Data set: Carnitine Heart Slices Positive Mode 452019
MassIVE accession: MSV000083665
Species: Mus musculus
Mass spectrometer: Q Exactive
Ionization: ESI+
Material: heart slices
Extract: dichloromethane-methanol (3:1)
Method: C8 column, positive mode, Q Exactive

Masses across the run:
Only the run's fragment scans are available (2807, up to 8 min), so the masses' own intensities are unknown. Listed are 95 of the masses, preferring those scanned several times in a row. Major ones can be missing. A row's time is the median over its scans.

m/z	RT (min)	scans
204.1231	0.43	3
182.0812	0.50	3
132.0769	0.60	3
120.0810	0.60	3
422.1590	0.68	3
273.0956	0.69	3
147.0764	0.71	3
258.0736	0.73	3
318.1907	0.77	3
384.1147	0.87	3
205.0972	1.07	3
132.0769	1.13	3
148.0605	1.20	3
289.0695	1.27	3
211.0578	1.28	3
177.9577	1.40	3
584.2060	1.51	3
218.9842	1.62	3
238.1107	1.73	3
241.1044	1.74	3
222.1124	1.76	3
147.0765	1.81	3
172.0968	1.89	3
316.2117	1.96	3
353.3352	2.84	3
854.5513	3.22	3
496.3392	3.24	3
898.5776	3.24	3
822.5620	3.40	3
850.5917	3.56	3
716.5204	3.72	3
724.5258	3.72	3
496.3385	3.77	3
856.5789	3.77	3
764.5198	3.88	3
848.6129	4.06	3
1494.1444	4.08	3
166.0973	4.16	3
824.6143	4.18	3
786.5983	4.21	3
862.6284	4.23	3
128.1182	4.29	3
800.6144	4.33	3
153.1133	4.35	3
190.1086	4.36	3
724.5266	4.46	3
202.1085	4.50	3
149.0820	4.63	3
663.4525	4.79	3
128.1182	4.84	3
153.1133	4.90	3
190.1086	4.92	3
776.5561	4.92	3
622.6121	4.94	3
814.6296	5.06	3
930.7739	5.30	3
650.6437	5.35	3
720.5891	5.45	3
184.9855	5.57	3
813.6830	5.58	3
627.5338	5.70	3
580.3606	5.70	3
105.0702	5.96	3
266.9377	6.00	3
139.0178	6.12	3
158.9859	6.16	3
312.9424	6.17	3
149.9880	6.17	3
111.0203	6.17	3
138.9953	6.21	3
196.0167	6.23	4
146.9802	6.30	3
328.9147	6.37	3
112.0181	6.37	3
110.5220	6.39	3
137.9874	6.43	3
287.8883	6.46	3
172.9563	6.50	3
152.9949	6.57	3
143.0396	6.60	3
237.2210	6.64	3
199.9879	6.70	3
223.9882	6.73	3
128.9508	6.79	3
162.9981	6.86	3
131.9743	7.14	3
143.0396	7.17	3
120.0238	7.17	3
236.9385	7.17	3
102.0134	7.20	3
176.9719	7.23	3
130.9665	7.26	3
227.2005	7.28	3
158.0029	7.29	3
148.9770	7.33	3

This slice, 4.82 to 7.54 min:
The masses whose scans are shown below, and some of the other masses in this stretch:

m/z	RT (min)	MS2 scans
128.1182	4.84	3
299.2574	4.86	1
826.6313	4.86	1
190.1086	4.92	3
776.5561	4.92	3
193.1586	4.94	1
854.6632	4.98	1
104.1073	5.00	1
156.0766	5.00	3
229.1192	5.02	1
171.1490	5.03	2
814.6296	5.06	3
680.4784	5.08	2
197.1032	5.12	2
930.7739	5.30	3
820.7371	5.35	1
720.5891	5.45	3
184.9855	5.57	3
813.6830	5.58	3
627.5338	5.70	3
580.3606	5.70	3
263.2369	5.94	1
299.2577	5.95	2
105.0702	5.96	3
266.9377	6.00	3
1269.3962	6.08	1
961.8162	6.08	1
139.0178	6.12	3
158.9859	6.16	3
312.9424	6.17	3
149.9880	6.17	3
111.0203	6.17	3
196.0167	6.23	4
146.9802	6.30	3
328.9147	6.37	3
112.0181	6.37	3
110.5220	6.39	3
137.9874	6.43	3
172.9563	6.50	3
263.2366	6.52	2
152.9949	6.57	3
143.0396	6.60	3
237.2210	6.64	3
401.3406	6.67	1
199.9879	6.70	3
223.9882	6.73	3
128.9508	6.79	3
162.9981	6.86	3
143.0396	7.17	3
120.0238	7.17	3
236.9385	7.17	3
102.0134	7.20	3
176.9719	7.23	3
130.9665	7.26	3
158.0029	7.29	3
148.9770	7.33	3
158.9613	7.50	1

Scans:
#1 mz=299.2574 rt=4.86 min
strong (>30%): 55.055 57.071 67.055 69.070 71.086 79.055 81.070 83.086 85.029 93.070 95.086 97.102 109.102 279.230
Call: The ion is C18H35O3+. Confidence 1.00.
Peak formulas, by exact mass:
55.055: C4H7+
57.071: C4H9+
67.055: C5H7+
69.070: C5H9+
71.086: C5H11+
79.055: C6H7+
81.070: C6H9+
83.086: C6H11+
85.029: C4H5O2+
93.070: C7H9+
95.086: C7H11+
97.102: C7H13+
109.102: C8H13+

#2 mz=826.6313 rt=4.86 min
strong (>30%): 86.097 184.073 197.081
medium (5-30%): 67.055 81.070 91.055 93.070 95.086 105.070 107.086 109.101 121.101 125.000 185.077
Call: The ion is best explained as C47H89NO8P+.
Peak formulas, by exact mass:
67.055: C5H7+
81.070: C6H9+
86.097: C5H12N+
91.055: C7H7+
93.070: C7H9+
95.086: C7H11+
105.070: C8H9+
107.086: C8H11+
109.101: C8H13+
121.101: C9H13+
125.000: C2H6O4P+
197.081: C10H13O4+

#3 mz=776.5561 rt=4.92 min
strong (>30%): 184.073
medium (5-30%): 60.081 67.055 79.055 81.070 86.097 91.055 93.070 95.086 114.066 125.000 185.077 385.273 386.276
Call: Tentative composition C45H79NO7P+. Confidence 0.85. Likely class: Glycerophospholipids.
Peak formulas, by exact mass:
60.081: C3H10N+
67.055: C5H7+
79.055: C6H7+
81.070: C6H9+
86.097: C5H12N+
91.055: C7H7+
93.070: C7H9+
95.086: C7H11+
125.000: C2H6O4P+

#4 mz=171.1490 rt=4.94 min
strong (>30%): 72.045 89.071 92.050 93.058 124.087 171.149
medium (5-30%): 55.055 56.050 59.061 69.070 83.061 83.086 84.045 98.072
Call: Likely formula C9H18N2O ([M+H]+, ion C9H19N2O+). Confidence 0.75.
Peak formulas, by exact mass:
55.055: C4H7+
56.050: C3H6N+
59.061: C2H7N2+
69.070: C5H9+
72.045: C3H6NO+ (C6H13N lost)
83.061: C4H7N2+ (C5H12O lost)
83.086: C6H11+ (C3H8N2O lost)
84.045: C4H6NO+ (C5H13N lost)
89.071: C3H9N2O+ (C6H10 lost)
92.050: C6H6N+
93.058: C6H7N+•
171.149: C9H19N2O+ (precursor)

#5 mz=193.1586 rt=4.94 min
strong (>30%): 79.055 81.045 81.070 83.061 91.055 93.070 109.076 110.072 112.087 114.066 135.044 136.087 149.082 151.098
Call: The ion is C13H21O+. A better scan would help confirm this.

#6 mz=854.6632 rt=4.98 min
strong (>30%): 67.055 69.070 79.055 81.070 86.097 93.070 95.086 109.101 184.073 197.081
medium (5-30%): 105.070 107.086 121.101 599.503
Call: Formula only (level 4): ion C49H93NO8P+; adduct uncertain.
Peak formulas, by exact mass:
67.055: C5H7+
69.070: C5H9+
79.055: C6H7+
81.070: C6H9+
86.097: C5H12N+
93.070: C7H9+
95.086: C7H11+
105.070: C8H9+
107.086: C8H11+
109.101: C8H13+
121.101: C9H13+
197.081: C10H13O4+
599.503: C39H67O4+

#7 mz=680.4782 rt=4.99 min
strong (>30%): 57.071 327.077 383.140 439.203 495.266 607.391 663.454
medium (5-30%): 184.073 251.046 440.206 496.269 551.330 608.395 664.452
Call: Tentative composition C42H67NO4P+. Confidence 0.85.
Peak formulas, by exact mass:
57.071: C4H9+
383.140: C22H24O4P+
439.203: C26H32O4P+
495.266: C30H40O4P+
551.330: C34H48O4P+
607.391: C38H56O4P+ (C4H11N lost)
663.454: C42H64O4P+ (NH3 lost)
664.452: C41H63NO4P+ (CH4 lost)

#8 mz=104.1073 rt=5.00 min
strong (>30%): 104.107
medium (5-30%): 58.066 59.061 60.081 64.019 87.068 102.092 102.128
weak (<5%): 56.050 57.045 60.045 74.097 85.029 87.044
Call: Tentative composition C5H14NO+.

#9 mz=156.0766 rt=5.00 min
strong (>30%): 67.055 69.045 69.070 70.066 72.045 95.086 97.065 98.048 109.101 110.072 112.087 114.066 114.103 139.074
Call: Likely formula C6H9N3O2 ([M+H]+, ion C6H10N3O2+). Confidence 0.71.
Peak formulas, by exact mass:
67.055: C5H7+ (CH3N3O2 lost)
69.045: C3H5N2+ (C3H5NO2 lost)
69.070: C5H9+ (CHN3O2 lost)
70.066: C4H8N+ (C2H2N2O2 lost)
72.045: C3H6NO+ (C3H4N2O lost)
110.072: C5H8N3+ (CH2O2 lost)
112.087: C5H10N3+ (CO2 lost)
114.066: C4H8N3O+ (C2H2O lost)
139.074: C6H9N3O+•

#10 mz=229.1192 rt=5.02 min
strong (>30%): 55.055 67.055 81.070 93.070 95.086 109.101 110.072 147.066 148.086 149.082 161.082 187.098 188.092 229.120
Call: Tentative composition C11H13N6+. The call may need more than this one scan. Confidence 0.68.
Peak formulas, by exact mass:
55.055: C4H7+
67.055: C5H7+
81.070: C6H9+
93.070: C7H9+
95.086: C7H11+
110.072: C5H8N3+
147.066: C7H7N4+ (C4H6N2 lost)
148.086: C8H10N3+ (C3H3N3 lost)
149.082: C7H9N4+ (C4H4N2 lost)
161.082: C8H9N4+ (C3H4N2 lost)
187.098: C10H11N4+ (CH2N2 lost)
229.120: C11H13N6+ (precursor)

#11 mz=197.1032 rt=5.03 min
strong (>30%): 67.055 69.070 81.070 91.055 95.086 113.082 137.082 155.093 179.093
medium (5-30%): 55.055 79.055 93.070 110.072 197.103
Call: Likely formula C8H12N4O2 ([M+H]+, ion C8H13N4O2+). A better scan would help confirm this. Confidence 0.83.
Peak formulas, by exact mass:
55.055: C4H7+
67.055: C5H7+
69.070: C5H9+
79.055: C6H7+
81.070: C6H9+
110.072: C5H8N3+ (C3H5NO2 lost)
113.082: C4H9N4+ (C4H4O2 lost)
137.082: C6H9N4+ (C2H4O2 lost)
155.093: C6H11N4O+ (C2H2O lost)
179.093: C8H11N4O+ (H2O lost)
197.103: C8H13N4O2+ (precursor)

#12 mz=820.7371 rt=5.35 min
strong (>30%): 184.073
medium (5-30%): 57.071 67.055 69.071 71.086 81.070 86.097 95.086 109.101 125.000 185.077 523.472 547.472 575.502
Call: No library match. No confident formula. Small ions: 109.101 C8H13+, 95.086 C7H11+, 86.097 C5H12N+, 81.070 C6H9+, 71.086 C5H11+, 69.071 C5H9+, 67.055 C5H7+, 57.071 C4H9+.

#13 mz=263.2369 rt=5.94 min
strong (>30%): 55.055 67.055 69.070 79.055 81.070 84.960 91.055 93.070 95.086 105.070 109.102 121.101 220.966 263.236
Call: The ion is C18H31O+. Confidence 1.00.
Peak formulas, by exact mass:
55.055: C4H7+
67.055: C5H7+
69.070: C5H9+
79.055: C6H7+
81.070: C6H9+
91.055: C7H7+
93.070: C7H9+
95.086: C7H11+
105.070: C8H9+
109.102: C8H13+
121.101: C9H13+
263.236: C18H31O+ (precursor)

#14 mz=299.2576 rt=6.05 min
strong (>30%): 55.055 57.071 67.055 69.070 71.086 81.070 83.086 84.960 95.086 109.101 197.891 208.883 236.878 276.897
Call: The ion is C18H35O3+. Confidence 1.00.
Candidates, with the chance of each:
9,10-Dihydroxystearic acid, CCCCCCCCC(O)C(O)CCCCCCCC(=O)O as [M+H-H2O]+: 0.17
FA 18:1+1O, CCCCCCCCC1OC1CCCCCCCC(=O)O as [M+H]+: 0.12
12-Oxooctadecanoic acid, CCCCCCC(=O)CCCCCCCCCCC(=O)O as [M+H]+: 0.03
not listed: 0.68
Peak formulas, by exact mass:
55.055: C4H7+
57.071: C4H9+
67.055: C5H7+
69.070: C5H9+
71.086: C5H11+
81.070: C6H9+
83.086: C6H11+
95.086: C7H11+
109.101: C8H13+

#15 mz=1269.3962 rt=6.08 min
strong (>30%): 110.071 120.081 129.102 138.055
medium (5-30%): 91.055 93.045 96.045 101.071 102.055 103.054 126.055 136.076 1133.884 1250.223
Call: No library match. No confident formula. Small ions: 136.076 C8H10NO+, 126.055 C6H8NO2+, 120.081 C8H10N+, 110.071 C5H8N3+, 103.054 C8H7+, 102.055 C4H8NO2+, 101.071 C4H9N2O+, 96.045 C5H6NO+, 93.045 C5H5N2+, 91.055 C7H7+. Possible markers: 136.076 (tyrosine immonium), 120.081 (phenylalanine immonium), 110.071 (histidine immonium).

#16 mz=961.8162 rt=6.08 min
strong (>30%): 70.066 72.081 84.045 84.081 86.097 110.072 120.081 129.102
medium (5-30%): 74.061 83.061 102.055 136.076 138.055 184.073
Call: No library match. No confident formula. Small ions: 120.081 C8H10N+, 110.072 C5H8N3+, 102.055 C4H8NO2+, 86.097 C5H12N+, 84.081 C5H10N+, 84.045 C4H6NO+, 83.061 C4H7N2+, 74.061 C3H8NO+, 72.081 C4H10N+, 70.066 C4H8N+. Possible markers: 120.081 (phenylalanine immonium), 110.072 (histidine immonium), 84.081 (lysine or pipecolate immonium).

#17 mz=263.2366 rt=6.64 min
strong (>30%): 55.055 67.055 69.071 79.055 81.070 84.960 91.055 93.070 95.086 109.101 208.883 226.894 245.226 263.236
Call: The ion is C18H31O+. Confidence 1.00.
Peak formulas, by exact mass:
55.055: C4H7+
67.055: C5H7+
69.071: C5H9+
79.055: C6H7+
81.070: C6H9+
91.055: C7H7+
93.070: C7H9+
95.086: C7H11+
109.101: C8H13+
263.236: C18H31O+ (precursor)

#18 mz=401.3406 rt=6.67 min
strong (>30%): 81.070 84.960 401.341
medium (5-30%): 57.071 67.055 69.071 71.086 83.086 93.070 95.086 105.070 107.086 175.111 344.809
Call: The ion is C27H45O2+. Confidence 0.99.
Candidates for C27H44O2 [M+H]+, with the chance of each:
CC(C)CCCC(C)C1CCC2C3CC(=O)OC45CC4CCC5(C)C3CCC12C: 0.10
7-Oxocholesterol, CC(C)CCCC(C)C1CCC2C3C(=O)C=C4CC(O)CCC4(C)C3CCC12C: 0.09
5alpha-Cholestane-3,6-dione, CC(C)CCCC(C)C1CCC2C3CC(=O)C4CC(=O)CCC4(C)C3CCC12C: 0.08
CC(C)CCCC(C)C1CCC2C3CCC45OC4C(=O)CCC5(C)C3CCC12C: 0.06
CC(C)CCCC(C)C1CC2OC23C2=CCC4CC(O)CCC4(C)C2CCC13C: 0.03
not listed: 0.64
Peak formulas, by exact mass:
57.071: C4H9+
67.055: C5H7+
69.071: C5H9+
71.086: C5H11+
81.070: C6H9+
83.086: C6H11+
93.070: C7H9+
95.086: C7H11+
105.070: C8H9+
107.086: C8H11+
175.111: C12H15O+
401.341: C27H45O2+ (precursor)

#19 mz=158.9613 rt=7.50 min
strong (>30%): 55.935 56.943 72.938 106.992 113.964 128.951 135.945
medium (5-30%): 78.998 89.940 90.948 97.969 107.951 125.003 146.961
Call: Reads as salt cluster ion. Confidence 0.80.

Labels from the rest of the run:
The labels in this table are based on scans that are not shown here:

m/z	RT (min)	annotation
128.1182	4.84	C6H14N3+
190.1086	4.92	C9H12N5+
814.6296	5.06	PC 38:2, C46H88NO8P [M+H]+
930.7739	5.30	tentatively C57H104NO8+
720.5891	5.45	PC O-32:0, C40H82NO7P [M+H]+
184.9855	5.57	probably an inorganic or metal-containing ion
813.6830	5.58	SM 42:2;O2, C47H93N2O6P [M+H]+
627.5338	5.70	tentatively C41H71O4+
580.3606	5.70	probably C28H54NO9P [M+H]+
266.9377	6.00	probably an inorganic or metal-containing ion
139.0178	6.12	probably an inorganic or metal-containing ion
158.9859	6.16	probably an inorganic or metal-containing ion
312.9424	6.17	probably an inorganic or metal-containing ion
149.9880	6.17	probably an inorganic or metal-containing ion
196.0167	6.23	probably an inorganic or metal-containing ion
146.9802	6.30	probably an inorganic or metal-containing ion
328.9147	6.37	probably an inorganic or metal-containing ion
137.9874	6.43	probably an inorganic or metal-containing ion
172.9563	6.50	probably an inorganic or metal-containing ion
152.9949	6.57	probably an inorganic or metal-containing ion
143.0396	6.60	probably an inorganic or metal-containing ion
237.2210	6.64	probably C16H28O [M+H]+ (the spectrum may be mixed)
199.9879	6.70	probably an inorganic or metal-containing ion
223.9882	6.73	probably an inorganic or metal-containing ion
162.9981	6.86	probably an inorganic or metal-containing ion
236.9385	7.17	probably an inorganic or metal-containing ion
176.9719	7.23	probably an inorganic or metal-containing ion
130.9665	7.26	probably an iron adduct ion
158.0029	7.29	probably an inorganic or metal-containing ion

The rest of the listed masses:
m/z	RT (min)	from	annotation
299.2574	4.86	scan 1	C18H35O3+
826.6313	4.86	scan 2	C47H89NO8P+
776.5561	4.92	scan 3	tentatively C45H79NO7P+
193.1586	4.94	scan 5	probably C13H21O+
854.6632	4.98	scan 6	C49H93NO8P+
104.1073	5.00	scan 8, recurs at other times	tentatively C5H14NO+ (perhaps background, or a peak's tail)
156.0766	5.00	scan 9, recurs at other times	probably C6H9N3O2 [M+H]+ (perhaps background, or a peak's tail)
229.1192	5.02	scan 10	tentatively C11H13N6+
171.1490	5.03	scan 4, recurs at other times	probably C9H18N2O [M+H]+ (perhaps background, or a peak's tail)
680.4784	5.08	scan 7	tentatively C42H67NO4P+
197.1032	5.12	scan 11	probably C8H12N4O2 [M+H]+
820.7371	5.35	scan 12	unlabelled
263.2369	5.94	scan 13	C18H31O+
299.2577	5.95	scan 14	C18H35O3+
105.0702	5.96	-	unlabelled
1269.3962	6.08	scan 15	unlabelled
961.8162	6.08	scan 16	unlabelled
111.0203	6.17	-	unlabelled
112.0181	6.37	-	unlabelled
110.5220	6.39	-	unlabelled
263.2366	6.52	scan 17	C18H31O+
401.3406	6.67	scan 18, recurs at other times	C27H45O2+ (perhaps background, or a peak's tail)
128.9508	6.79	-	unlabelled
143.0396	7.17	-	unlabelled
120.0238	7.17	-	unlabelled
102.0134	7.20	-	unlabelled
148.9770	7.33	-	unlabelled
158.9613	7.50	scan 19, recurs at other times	probably a salt cluster ion (perhaps background, or a peak's tail)